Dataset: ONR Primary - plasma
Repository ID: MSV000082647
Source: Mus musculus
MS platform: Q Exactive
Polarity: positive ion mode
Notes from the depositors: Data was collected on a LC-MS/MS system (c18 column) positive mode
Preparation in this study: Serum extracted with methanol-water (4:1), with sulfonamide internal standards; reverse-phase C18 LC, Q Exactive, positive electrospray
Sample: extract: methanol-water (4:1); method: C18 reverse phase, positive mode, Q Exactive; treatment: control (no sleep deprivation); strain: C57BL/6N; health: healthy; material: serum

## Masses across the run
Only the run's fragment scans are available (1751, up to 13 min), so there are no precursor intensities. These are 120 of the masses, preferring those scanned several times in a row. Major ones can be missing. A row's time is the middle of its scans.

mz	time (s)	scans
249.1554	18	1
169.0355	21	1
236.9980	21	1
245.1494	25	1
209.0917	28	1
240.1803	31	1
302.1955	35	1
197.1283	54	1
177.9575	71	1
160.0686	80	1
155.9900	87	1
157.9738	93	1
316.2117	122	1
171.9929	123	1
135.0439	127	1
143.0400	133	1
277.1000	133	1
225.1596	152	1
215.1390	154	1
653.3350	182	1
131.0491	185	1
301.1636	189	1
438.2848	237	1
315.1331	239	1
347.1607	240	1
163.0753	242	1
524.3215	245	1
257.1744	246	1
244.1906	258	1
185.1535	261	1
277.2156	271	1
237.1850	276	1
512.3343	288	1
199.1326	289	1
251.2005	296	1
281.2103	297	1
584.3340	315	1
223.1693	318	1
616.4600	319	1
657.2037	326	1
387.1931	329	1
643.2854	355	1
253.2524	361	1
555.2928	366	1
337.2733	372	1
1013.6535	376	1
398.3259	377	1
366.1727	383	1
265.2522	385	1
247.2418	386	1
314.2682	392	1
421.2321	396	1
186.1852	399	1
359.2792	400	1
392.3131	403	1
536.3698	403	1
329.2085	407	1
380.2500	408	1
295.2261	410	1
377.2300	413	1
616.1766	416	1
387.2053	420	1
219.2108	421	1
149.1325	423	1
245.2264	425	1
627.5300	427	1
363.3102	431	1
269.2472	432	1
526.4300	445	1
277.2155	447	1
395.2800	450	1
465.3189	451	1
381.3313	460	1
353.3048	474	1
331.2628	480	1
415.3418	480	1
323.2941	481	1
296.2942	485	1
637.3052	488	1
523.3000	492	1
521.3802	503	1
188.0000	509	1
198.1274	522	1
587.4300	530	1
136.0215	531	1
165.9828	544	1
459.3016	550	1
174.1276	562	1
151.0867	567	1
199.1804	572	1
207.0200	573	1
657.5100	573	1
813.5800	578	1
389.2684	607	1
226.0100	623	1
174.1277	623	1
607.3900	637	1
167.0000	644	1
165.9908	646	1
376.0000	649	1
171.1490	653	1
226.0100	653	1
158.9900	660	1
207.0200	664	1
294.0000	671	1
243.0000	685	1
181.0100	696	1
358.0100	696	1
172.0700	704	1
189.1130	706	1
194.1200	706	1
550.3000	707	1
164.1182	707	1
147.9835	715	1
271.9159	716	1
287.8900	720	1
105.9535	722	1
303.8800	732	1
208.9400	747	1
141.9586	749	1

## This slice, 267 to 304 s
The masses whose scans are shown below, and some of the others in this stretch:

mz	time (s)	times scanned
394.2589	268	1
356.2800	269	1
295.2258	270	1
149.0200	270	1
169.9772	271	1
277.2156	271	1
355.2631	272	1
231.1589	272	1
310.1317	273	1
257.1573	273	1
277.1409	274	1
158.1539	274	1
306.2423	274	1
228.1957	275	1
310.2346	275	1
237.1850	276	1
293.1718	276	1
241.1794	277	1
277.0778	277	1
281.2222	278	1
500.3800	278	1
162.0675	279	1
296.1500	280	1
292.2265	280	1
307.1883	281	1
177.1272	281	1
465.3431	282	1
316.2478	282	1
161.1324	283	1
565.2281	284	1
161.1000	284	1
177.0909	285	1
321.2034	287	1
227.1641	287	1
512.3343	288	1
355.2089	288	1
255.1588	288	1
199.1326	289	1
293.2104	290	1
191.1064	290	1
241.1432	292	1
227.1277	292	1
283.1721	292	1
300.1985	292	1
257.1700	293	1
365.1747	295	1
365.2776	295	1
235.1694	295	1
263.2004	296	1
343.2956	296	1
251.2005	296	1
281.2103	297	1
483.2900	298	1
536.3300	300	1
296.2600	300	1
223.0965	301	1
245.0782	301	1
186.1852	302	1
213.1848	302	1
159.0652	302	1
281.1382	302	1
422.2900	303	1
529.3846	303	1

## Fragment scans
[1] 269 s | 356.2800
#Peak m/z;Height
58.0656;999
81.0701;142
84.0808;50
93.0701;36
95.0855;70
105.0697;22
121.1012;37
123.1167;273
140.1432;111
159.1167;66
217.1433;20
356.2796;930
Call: Ion C20H38NO4+, likely [M+H]+ of C20H37NO4; structure open. Confidence 0.97.
Candidates for C20H37NO4 [M+H]+, with the chance of each: COC(=O)CCCCCCCCC(=O)OC1CC(C)(C)NC(C)(C)C1 (in silico) (11%) | CCC(C)(CC(C)(C)C(=O)OC)C(=O)OC1CC(C)(C)NC(C)(C)C1 (3%) | other (86%)
Fragment ions: 356.2796 = C20H38NO4+ (precursor) | 159.1167 = C12H15+ | 140.1432 = C9H18N+ | 123.1167 = C9H15+ | 95.0855 = C7H11+ | 84.0808 = C5H10N+ | 81.0701 = C6H9+ | 58.0656 = C3H8N+

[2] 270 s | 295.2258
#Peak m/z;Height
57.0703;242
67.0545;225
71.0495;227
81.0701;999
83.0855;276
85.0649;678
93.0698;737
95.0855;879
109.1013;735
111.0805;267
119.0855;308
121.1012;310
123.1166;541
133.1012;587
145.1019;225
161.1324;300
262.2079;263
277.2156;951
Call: The ion is C18H31O3+. Confidence 1.00.
Fragment ions: 277.2156 = C18H29O2+ (loss of H2O) | 161.1324 = C12H17+ | 145.1019 = C11H13+ | 133.1012 = C10H13+ | 123.1166 = C9H15+ | 121.1012 = C9H13+ | 119.0855 = C9H11+ | 111.0805 = C7H11O+ | 109.1013 = C8H13+ | 95.0855 = C7H11+ | 93.0698 = C7H9+ | 85.0649 = C5H9O+ | 83.0855 = C6H11+ | 81.0701 = C6H9+ | 71.0495 = C4H7O+ | 67.0545 = C5H7+ | 57.0703 = C4H9+

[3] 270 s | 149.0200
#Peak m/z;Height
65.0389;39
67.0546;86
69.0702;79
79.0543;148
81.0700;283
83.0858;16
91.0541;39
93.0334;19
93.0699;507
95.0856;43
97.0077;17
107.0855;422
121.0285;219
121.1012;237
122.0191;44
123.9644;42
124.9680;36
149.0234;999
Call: Low-mass fragments fit 65.0389 C5H5+. No formula scored well. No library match.

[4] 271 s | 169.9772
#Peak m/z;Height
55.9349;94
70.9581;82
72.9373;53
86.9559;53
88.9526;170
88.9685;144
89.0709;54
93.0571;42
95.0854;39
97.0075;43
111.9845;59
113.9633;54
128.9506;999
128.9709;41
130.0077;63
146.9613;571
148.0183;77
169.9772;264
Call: Reads as inorganic or metal-containing ion. Confidence 0.80.

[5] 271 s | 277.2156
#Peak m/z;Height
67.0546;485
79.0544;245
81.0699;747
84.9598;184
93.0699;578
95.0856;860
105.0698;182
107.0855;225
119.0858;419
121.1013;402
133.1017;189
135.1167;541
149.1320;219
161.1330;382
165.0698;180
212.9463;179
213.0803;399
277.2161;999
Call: The ion is C18H29O2+. Confidence 1.00.
Fragment ions: 277.2161 = C18H29O2+ (precursor) | 161.1330 = C12H17+ | 149.1320 = C11H17+ | 135.1167 = C10H15+ | 133.1017 = C10H13+ | 121.1013 = C9H13+ | 119.0858 = C9H11+ | 107.0855 = C8H11+ | 105.0698 = C8H9+ | 95.0856 = C7H11+ | 93.0699 = C7H9+ | 81.0699 = C6H9+ | 79.0544 = C6H7+ | 67.0546 = C5H7+

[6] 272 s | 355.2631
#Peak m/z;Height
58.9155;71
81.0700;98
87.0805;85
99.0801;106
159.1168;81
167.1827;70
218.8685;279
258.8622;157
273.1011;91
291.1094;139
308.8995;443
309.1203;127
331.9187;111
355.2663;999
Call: The ion is C24H35O2+. This scan alone may not settle the call.

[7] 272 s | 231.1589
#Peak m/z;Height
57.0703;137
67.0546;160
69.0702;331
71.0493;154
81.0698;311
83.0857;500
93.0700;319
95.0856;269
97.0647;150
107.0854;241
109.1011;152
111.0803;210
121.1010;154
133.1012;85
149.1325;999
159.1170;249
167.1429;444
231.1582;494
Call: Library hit: Dodecanedioic acid; C12H22O4; [M+H]+; O=C(O)CCCCCCCCCCC(=O)O. Shorthand FA 12:1;O2. Chain, branch and double-bond positions are not determined.
Fragment ions: 231.1582 = C12H23O4+ (precursor) | 167.1429 = C11H19O+ (loss of CH2O2 + H2O) | 159.1170 = C12H15+ | 149.1325 = C11H17+ | 133.1012 = C10H13+ | 121.1010 = C9H13+ | 111.0803 = C7H11O+ | 109.1011 = C8H13+ | 107.0854 = C8H11+ | 97.0647 = C6H9O+ | 95.0856 = C7H11+ | 93.0700 = C7H9+ | 83.0857 = C6H11+ | 81.0698 = C6H9+ | 71.0493 = C4H7O+ | 69.0702 = C5H9+ | 67.0546 = C5H7+ | 57.0703 = C4H9+

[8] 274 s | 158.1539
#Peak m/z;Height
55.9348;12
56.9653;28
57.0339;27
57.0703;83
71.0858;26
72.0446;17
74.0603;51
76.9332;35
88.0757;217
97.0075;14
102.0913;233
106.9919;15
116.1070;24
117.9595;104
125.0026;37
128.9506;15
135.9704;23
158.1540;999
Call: Ion C9H20NO+, likely [M+H]+ of C9H19NO; structure open. Confidence 0.94.
Fragment ions: 158.1540 = C9H20NO+ (precursor) | 116.1070 = C6H14NO+ (loss of C3H6) | 102.0913 = C5H12NO+ (loss of C4H8) | 88.0757 = C4H10NO+ (loss of C5H10) | 74.0603 = C3H8NO+ (loss of C6H12) | 72.0446 = C3H6NO+ (loss of C6H14) | 71.0858 = C5H11+ (loss of C4H9NO) | 57.0703 = C4H9+ | 57.0339 = C3H5O+

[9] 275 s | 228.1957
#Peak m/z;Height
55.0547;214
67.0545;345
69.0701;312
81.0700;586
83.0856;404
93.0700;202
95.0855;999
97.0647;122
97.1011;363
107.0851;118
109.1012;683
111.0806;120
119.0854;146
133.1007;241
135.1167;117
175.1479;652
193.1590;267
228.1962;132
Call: The ion is C13H26NO2+. Confidence 1.00.
Fragment ions: 228.1962 = C13H26NO2+ (precursor) | 193.1590 = C13H21O+ (loss of H2O + NH3) | 175.1479 = C13H19+ (loss of 2 H2O + NH3) | 135.1167 = C10H15+ | 133.1007 = C10H13+ | 119.0854 = C9H11+ | 111.0806 = C7H11O+ | 109.1012 = C8H13+ | 107.0851 = C8H11+ | 97.1011 = C7H13+ | 97.0647 = C6H9O+ | 95.0855 = C7H11+ | 93.0700 = C7H9+ | 83.0856 = C6H11+ | 81.0700 = C6H9+ | 69.0701 = C5H9+ | 67.0545 = C5H7+ | 55.0547 = C4H7+

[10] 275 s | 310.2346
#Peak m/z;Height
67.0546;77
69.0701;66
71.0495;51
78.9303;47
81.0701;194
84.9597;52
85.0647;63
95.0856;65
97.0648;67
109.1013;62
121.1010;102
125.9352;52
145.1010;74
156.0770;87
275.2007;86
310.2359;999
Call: Low-mass fragments fit 109.1013 C8H13+, 97.0648 C6H9O+, 95.0856 C7H11+, 85.0647 C5H9O+, 81.0701 C6H9+, 71.0495 C4H7O+, 69.0701 C5H9+, 67.0546 C5H7+. No formula scored well. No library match.

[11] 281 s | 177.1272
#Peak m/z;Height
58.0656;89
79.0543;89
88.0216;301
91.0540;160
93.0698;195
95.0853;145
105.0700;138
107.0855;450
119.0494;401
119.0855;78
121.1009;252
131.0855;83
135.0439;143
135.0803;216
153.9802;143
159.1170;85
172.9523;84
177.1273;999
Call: The ion is C12H17O+. Confidence 1.00.
Fragment ions: 177.1273 = C12H17O+ (precursor) | 159.1170 = C12H15+ (loss of H2O) | 135.0803 = C9H11O+ (loss of C3H6) | 131.0855 = C10H11+ (loss of C2H6O) | 121.1009 = C9H13+ (loss of C3H4O) | 119.0855 = C9H11+ (loss of C3H6O) | 119.0494 = C8H7O+ (loss of C4H10) | 107.0855 = C8H11+ (loss of C4H6O) | 105.0700 = C8H9+ (loss of C4H8O) | 95.0853 = C7H11+ (loss of C5H6O) | 93.0698 = C7H9+ (loss of C5H8O) | 91.0540 = C7H7+ (loss of C5H10O) | 79.0543 = C6H7+ (loss of C6H10O)

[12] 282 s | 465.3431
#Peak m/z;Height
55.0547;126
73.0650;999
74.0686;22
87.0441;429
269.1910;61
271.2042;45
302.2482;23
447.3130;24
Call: Low-mass fragments fit 87.0441 C4H7O2+, 73.0650 C4H9O+, 55.0547 C4H7+. Ranked ion formulas (unconfirmed): C25H45N4O4+ 0.41; C24H49O8+ 0.25. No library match.

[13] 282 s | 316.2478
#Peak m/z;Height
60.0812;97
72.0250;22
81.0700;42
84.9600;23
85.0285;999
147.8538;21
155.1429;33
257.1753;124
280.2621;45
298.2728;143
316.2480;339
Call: C17H33NO4, seen as [M+H]+: CAR 10:0. Branching and the place of the chain on the backbone are not determined.
Fragment ions: 316.2480 = C17H34NO4+ (precursor) | 257.1753 = C14H25O4+ (loss of C3H9N) | 155.1429 = C10H19O+ | 85.0285 = C4H5O2+ | 81.0700 = C6H9+ | 60.0812 = C3H10N+

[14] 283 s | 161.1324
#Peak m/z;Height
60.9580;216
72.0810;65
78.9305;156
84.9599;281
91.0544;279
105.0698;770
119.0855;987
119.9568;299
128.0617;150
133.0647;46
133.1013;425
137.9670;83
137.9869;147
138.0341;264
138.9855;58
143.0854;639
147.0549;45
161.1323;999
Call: The ion is C12H17+. Confidence 0.97.
Fragment ions: 161.1323 = C12H17+ (precursor) | 133.1013 = C10H13+ (loss of C2H4) | 119.0855 = C9H11+ (loss of C3H6) | 105.0698 = C8H9+ (loss of C4H8) | 91.0544 = C7H7+ (loss of C5H10)

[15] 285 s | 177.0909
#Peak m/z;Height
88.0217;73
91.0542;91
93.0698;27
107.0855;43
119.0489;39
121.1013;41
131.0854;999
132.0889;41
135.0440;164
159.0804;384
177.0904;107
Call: The ion is C11H13O2+. Confidence 1.00.
Fragment ions: 177.0904 = C11H13O2+ (precursor) | 159.0804 = C11H11O+ (loss of H2O) | 135.0440 = C8H7O2+ (loss of C3H6) | 131.0854 = C10H11+ (loss of CH2O2) | 121.1013 = C9H13+ (loss of C2O2) | 107.0855 = C8H11+ (loss of C3H2O2) | 91.0542 = C7H7+ (loss of C4H6O2)

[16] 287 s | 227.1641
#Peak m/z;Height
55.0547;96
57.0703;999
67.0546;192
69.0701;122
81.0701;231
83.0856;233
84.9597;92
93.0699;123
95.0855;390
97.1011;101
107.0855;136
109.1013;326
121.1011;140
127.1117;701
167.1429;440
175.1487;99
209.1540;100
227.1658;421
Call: The ion is C13H23O3+. Confidence 0.99.
Fragment ions: 227.1658 = C13H23O3+ (precursor) | 209.1540 = C13H21O2+ (loss of H2O) | 167.1429 = C11H19O+ (loss of C2H4O2) | 127.1117 = C8H15O+ | 121.1011 = C9H13+ | 109.1013 = C8H13+ | 107.0855 = C8H11+ | 97.1011 = C7H13+ | 95.0855 = C7H11+ | 93.0699 = C7H9+ | 83.0856 = C6H11+ | 81.0701 = C6H9+ | 69.0701 = C5H9+ | 67.0546 = C5H7+ | 57.0703 = C4H9+ | 55.0547 = C4H7+

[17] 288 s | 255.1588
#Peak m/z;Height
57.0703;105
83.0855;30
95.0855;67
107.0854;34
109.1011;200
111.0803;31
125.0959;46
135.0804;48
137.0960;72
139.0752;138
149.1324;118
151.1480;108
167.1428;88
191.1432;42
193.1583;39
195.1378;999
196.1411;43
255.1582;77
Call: The ion is C14H23O4+. Confidence 0.99.
Fragment ions: 255.1582 = C14H23O4+ (precursor) | 195.1378 = C12H19O2+ (loss of C2H4O2) | 191.1432 = C13H19O+ (loss of CH2O2 + H2O) | 167.1428 = C11H19O+ (loss of C3H4O3) | 151.1480 = C11H19+ | 149.1324 = C11H17+ | 139.0752 = C8H11O2+ | 137.0960 = C9H13O+ | 135.0804 = C9H11O+ | 125.0959 = C8H13O+ | 109.1011 = C8H13+ | 95.0855 = C7H11+ | 57.0703 = C4H9+

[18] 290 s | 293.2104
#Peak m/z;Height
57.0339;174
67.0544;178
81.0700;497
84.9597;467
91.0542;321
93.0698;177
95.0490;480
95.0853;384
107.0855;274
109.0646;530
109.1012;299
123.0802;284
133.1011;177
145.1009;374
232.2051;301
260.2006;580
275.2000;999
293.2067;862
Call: The ion is C18H29O3+. Confidence 1.00.
Fragment ions: 275.2000 = C18H27O2+ (loss of H2O) | 145.1009 = C11H13+ | 133.1011 = C10H13+ | 123.0802 = C8H11O+ | 109.1012 = C8H13+ | 109.0646 = C7H9O+ | 107.0855 = C8H11+ | 95.0853 = C7H11+ | 95.0490 = C6H7O+ | 93.0698 = C7H9+ | 91.0542 = C7H7+ | 81.0700 = C6H9+ | 67.0544 = C5H7+ | 57.0339 = C3H5O+

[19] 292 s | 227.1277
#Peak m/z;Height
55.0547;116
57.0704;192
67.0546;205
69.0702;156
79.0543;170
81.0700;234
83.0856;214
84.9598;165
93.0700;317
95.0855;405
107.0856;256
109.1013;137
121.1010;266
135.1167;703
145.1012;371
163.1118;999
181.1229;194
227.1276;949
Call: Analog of Dodecanedioic acid (O=C(O)CCCCCCCCCCC(=O)O); mass difference -4.0313, -H4. So [M+H]+ of C12H18O4. Reads as four fewer hydrogens (two more double bonds or rings). The formula is firmer than the structure.
Fragment ions: 227.1276 = C12H19O4+ (precursor) | 181.1229 = C11H17O2+ (loss of CH2O2) | 163.1118 = C11H15O+ (loss of CH2O2 + H2O) | 145.1012 = C11H13+ | 135.1167 = C10H15+ (loss of C2H4O4) | 121.1010 = C9H13+ | 109.1013 = C8H13+ | 107.0856 = C8H11+ | 95.0855 = C7H11+ | 93.0700 = C7H9+ | 83.0856 = C6H11+ | 81.0700 = C6H9+ | 79.0543 = C6H7+ | 69.0702 = C5H9+ | 67.0546 = C5H7+ | 57.0704 = C4H9+ | 55.0547 = C4H7+

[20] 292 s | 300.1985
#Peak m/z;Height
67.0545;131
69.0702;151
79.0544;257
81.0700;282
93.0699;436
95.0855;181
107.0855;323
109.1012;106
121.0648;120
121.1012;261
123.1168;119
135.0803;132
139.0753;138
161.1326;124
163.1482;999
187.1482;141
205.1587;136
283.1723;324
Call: The ion is C16H30NO2S+. Confidence 0.93.
Fragment ions: 283.1723 = C16H27O2S+ (loss of NH3) | 205.1587 = C14H21O+ | 187.1482 = C14H19+ | 163.1482 = C12H19+ | 161.1326 = C12H17+ | 139.0753 = C8H11O2+ | 135.0803 = C9H11O+ | 123.1168 = C9H15+ | 121.1012 = C9H13+ | 121.0648 = C8H9O+ | 109.1012 = C8H13+ | 107.0855 = C8H11+ | 95.0855 = C7H11+ | 93.0699 = C7H9+ | 81.0700 = C6H9+ | 79.0544 = C6H7+ | 69.0702 = C5H9+ | 67.0545 = C5H7+

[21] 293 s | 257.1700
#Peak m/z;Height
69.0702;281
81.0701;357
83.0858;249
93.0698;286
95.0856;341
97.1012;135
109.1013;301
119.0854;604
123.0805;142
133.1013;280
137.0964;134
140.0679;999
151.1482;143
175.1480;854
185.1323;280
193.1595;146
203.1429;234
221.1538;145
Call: Low-mass fragments fit 151.1482 C11H19+, 137.0964 C9H13O+, 123.0805 C8H11O+, 109.1013 C8H13+, 97.1012 C7H13+, 95.0856 C7H11+, 93.0698 C7H9+, 83.0858 C6H11+, 81.0701 C6H9+, 69.0702 C5H9+. No formula scored well. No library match.

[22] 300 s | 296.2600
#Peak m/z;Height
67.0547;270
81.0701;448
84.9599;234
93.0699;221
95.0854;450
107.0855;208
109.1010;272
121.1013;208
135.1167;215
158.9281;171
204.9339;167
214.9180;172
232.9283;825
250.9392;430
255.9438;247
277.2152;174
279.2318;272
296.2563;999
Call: Low-mass fragments fit 135.1167 C10H15+, 121.1013 C9H13+, 109.1010 C8H13+, 107.0855 C8H11+, 95.0854 C7H11+, 93.0699 C7H9+, 81.0701 C6H9+, 67.0547 C5H7+. No formula scored well. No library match.

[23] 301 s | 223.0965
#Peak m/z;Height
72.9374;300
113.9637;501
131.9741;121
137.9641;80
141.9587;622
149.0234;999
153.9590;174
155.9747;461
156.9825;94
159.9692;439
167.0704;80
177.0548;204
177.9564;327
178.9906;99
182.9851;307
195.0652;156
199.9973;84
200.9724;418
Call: Likely Diethyl phthalate, CCOC(=O)c1ccccc1C(=O)OCC (C12H14O4, [M+H]+). Some main peaks are unassigned, so the spectrum may be mixed.

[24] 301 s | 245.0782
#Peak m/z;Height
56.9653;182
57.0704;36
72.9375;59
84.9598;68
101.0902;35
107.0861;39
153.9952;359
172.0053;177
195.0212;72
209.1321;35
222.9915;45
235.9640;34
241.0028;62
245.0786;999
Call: Elutes with scan 23, and together they fit one molecule, C12H14O4, as [M+H]+ there and [M+Na]+ here. That would make the ion C12H14NaO4+.

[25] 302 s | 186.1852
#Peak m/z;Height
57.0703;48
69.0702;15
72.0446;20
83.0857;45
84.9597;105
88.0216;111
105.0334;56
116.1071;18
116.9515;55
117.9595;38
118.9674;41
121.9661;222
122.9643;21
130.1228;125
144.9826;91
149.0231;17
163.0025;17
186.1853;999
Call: Ion formula probably C11H24NO+.

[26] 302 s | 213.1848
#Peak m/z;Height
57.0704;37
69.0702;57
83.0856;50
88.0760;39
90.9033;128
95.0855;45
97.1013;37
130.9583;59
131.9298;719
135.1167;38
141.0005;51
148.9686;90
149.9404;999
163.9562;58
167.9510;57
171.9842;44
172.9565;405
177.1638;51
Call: Reads as inorganic or metal-containing ion. Confidence 0.80.

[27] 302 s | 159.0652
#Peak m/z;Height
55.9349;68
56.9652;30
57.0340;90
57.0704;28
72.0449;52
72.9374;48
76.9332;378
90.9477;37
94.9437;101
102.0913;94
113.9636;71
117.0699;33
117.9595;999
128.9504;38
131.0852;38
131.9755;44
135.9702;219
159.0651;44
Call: Ion formula probably C7H11O4+. This scan alone may not settle the call. Some main peaks are unassigned, so the spectrum may be mixed.

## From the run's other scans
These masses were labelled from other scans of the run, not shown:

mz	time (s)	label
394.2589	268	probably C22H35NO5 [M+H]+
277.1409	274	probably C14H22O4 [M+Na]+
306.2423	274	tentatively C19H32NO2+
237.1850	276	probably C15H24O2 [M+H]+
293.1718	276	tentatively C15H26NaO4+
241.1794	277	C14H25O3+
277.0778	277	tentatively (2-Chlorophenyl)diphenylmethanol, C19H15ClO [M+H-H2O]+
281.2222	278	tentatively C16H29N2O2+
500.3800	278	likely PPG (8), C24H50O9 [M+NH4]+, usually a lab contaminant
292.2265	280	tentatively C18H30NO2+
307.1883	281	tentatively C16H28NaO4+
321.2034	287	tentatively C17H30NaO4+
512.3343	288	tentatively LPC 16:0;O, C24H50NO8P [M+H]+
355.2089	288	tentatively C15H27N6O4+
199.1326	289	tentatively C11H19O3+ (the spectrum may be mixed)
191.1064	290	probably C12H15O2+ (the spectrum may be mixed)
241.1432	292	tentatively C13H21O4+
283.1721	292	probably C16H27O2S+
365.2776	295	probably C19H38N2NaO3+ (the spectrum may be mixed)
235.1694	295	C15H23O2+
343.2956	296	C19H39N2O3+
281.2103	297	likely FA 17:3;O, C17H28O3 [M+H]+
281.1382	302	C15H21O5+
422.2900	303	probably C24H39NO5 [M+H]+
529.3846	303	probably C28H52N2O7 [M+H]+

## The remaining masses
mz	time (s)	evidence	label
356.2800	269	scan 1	probably C20H37NO4 [M+H]+
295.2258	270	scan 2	C18H31O3+
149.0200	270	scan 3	unassigned
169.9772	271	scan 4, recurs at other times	probably an inorganic or metal-containing ion (perhaps background, or a peak's tail)
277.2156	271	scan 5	C18H29O2+
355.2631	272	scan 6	probably C24H35O2+
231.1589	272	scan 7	putatively Dodecanedioic acid or an isomer, C12H22O4 [M+H]+
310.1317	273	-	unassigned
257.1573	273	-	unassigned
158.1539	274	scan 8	probably C9H19NO [M+H]+
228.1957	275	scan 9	C13H26NO2+
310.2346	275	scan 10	unassigned
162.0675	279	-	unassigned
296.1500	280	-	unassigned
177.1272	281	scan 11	C12H17O+
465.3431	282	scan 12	unassigned
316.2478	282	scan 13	putatively CAR 10:0, C17H33NO4 [M+H]+
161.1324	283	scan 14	C12H17+
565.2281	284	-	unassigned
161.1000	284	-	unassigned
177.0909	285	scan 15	C11H13O2+
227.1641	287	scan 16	C13H23O3+
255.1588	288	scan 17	C14H23O4+
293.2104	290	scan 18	C18H29O3+
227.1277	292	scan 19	probably C12H18O4 [M+H]+
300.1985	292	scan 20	C16H30NO2S+
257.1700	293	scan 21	unassigned
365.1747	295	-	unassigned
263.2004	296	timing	probably [M+H-H2O]+ of the molecule that gives 281.2103 (likely FA 17:3;O)
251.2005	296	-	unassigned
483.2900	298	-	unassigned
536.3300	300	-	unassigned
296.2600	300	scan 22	unassigned
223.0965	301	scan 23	likely Diethyl phthalate, C12H14O4 [M+H]+ (the spectrum may be mixed), usually a lab contaminant
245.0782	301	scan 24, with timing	probably [M+Na]+ of the molecule that gives 223.0965 (likely Diethyl phthalate), usually a lab contaminant
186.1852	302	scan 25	tentatively C11H24NO+
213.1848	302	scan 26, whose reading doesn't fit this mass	unassigned
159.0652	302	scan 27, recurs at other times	tentatively C7H11O4+ (the spectrum may be mixed) (perhaps background, or a peak's tail)

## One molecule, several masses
- At 297 s, 2 masses probably come from one molecule, likely FA 17:3;O (C17H28O3): 281.2103 [M+H]+ and 263.2004 [M+H-H2O]+.
- At 301 s, 2 masses probably come from one molecule, likely Diethyl phthalate (C12H14O4), usually a lab contaminant: 223.0965 [M+H]+ and 245.0782 [M+Na]+.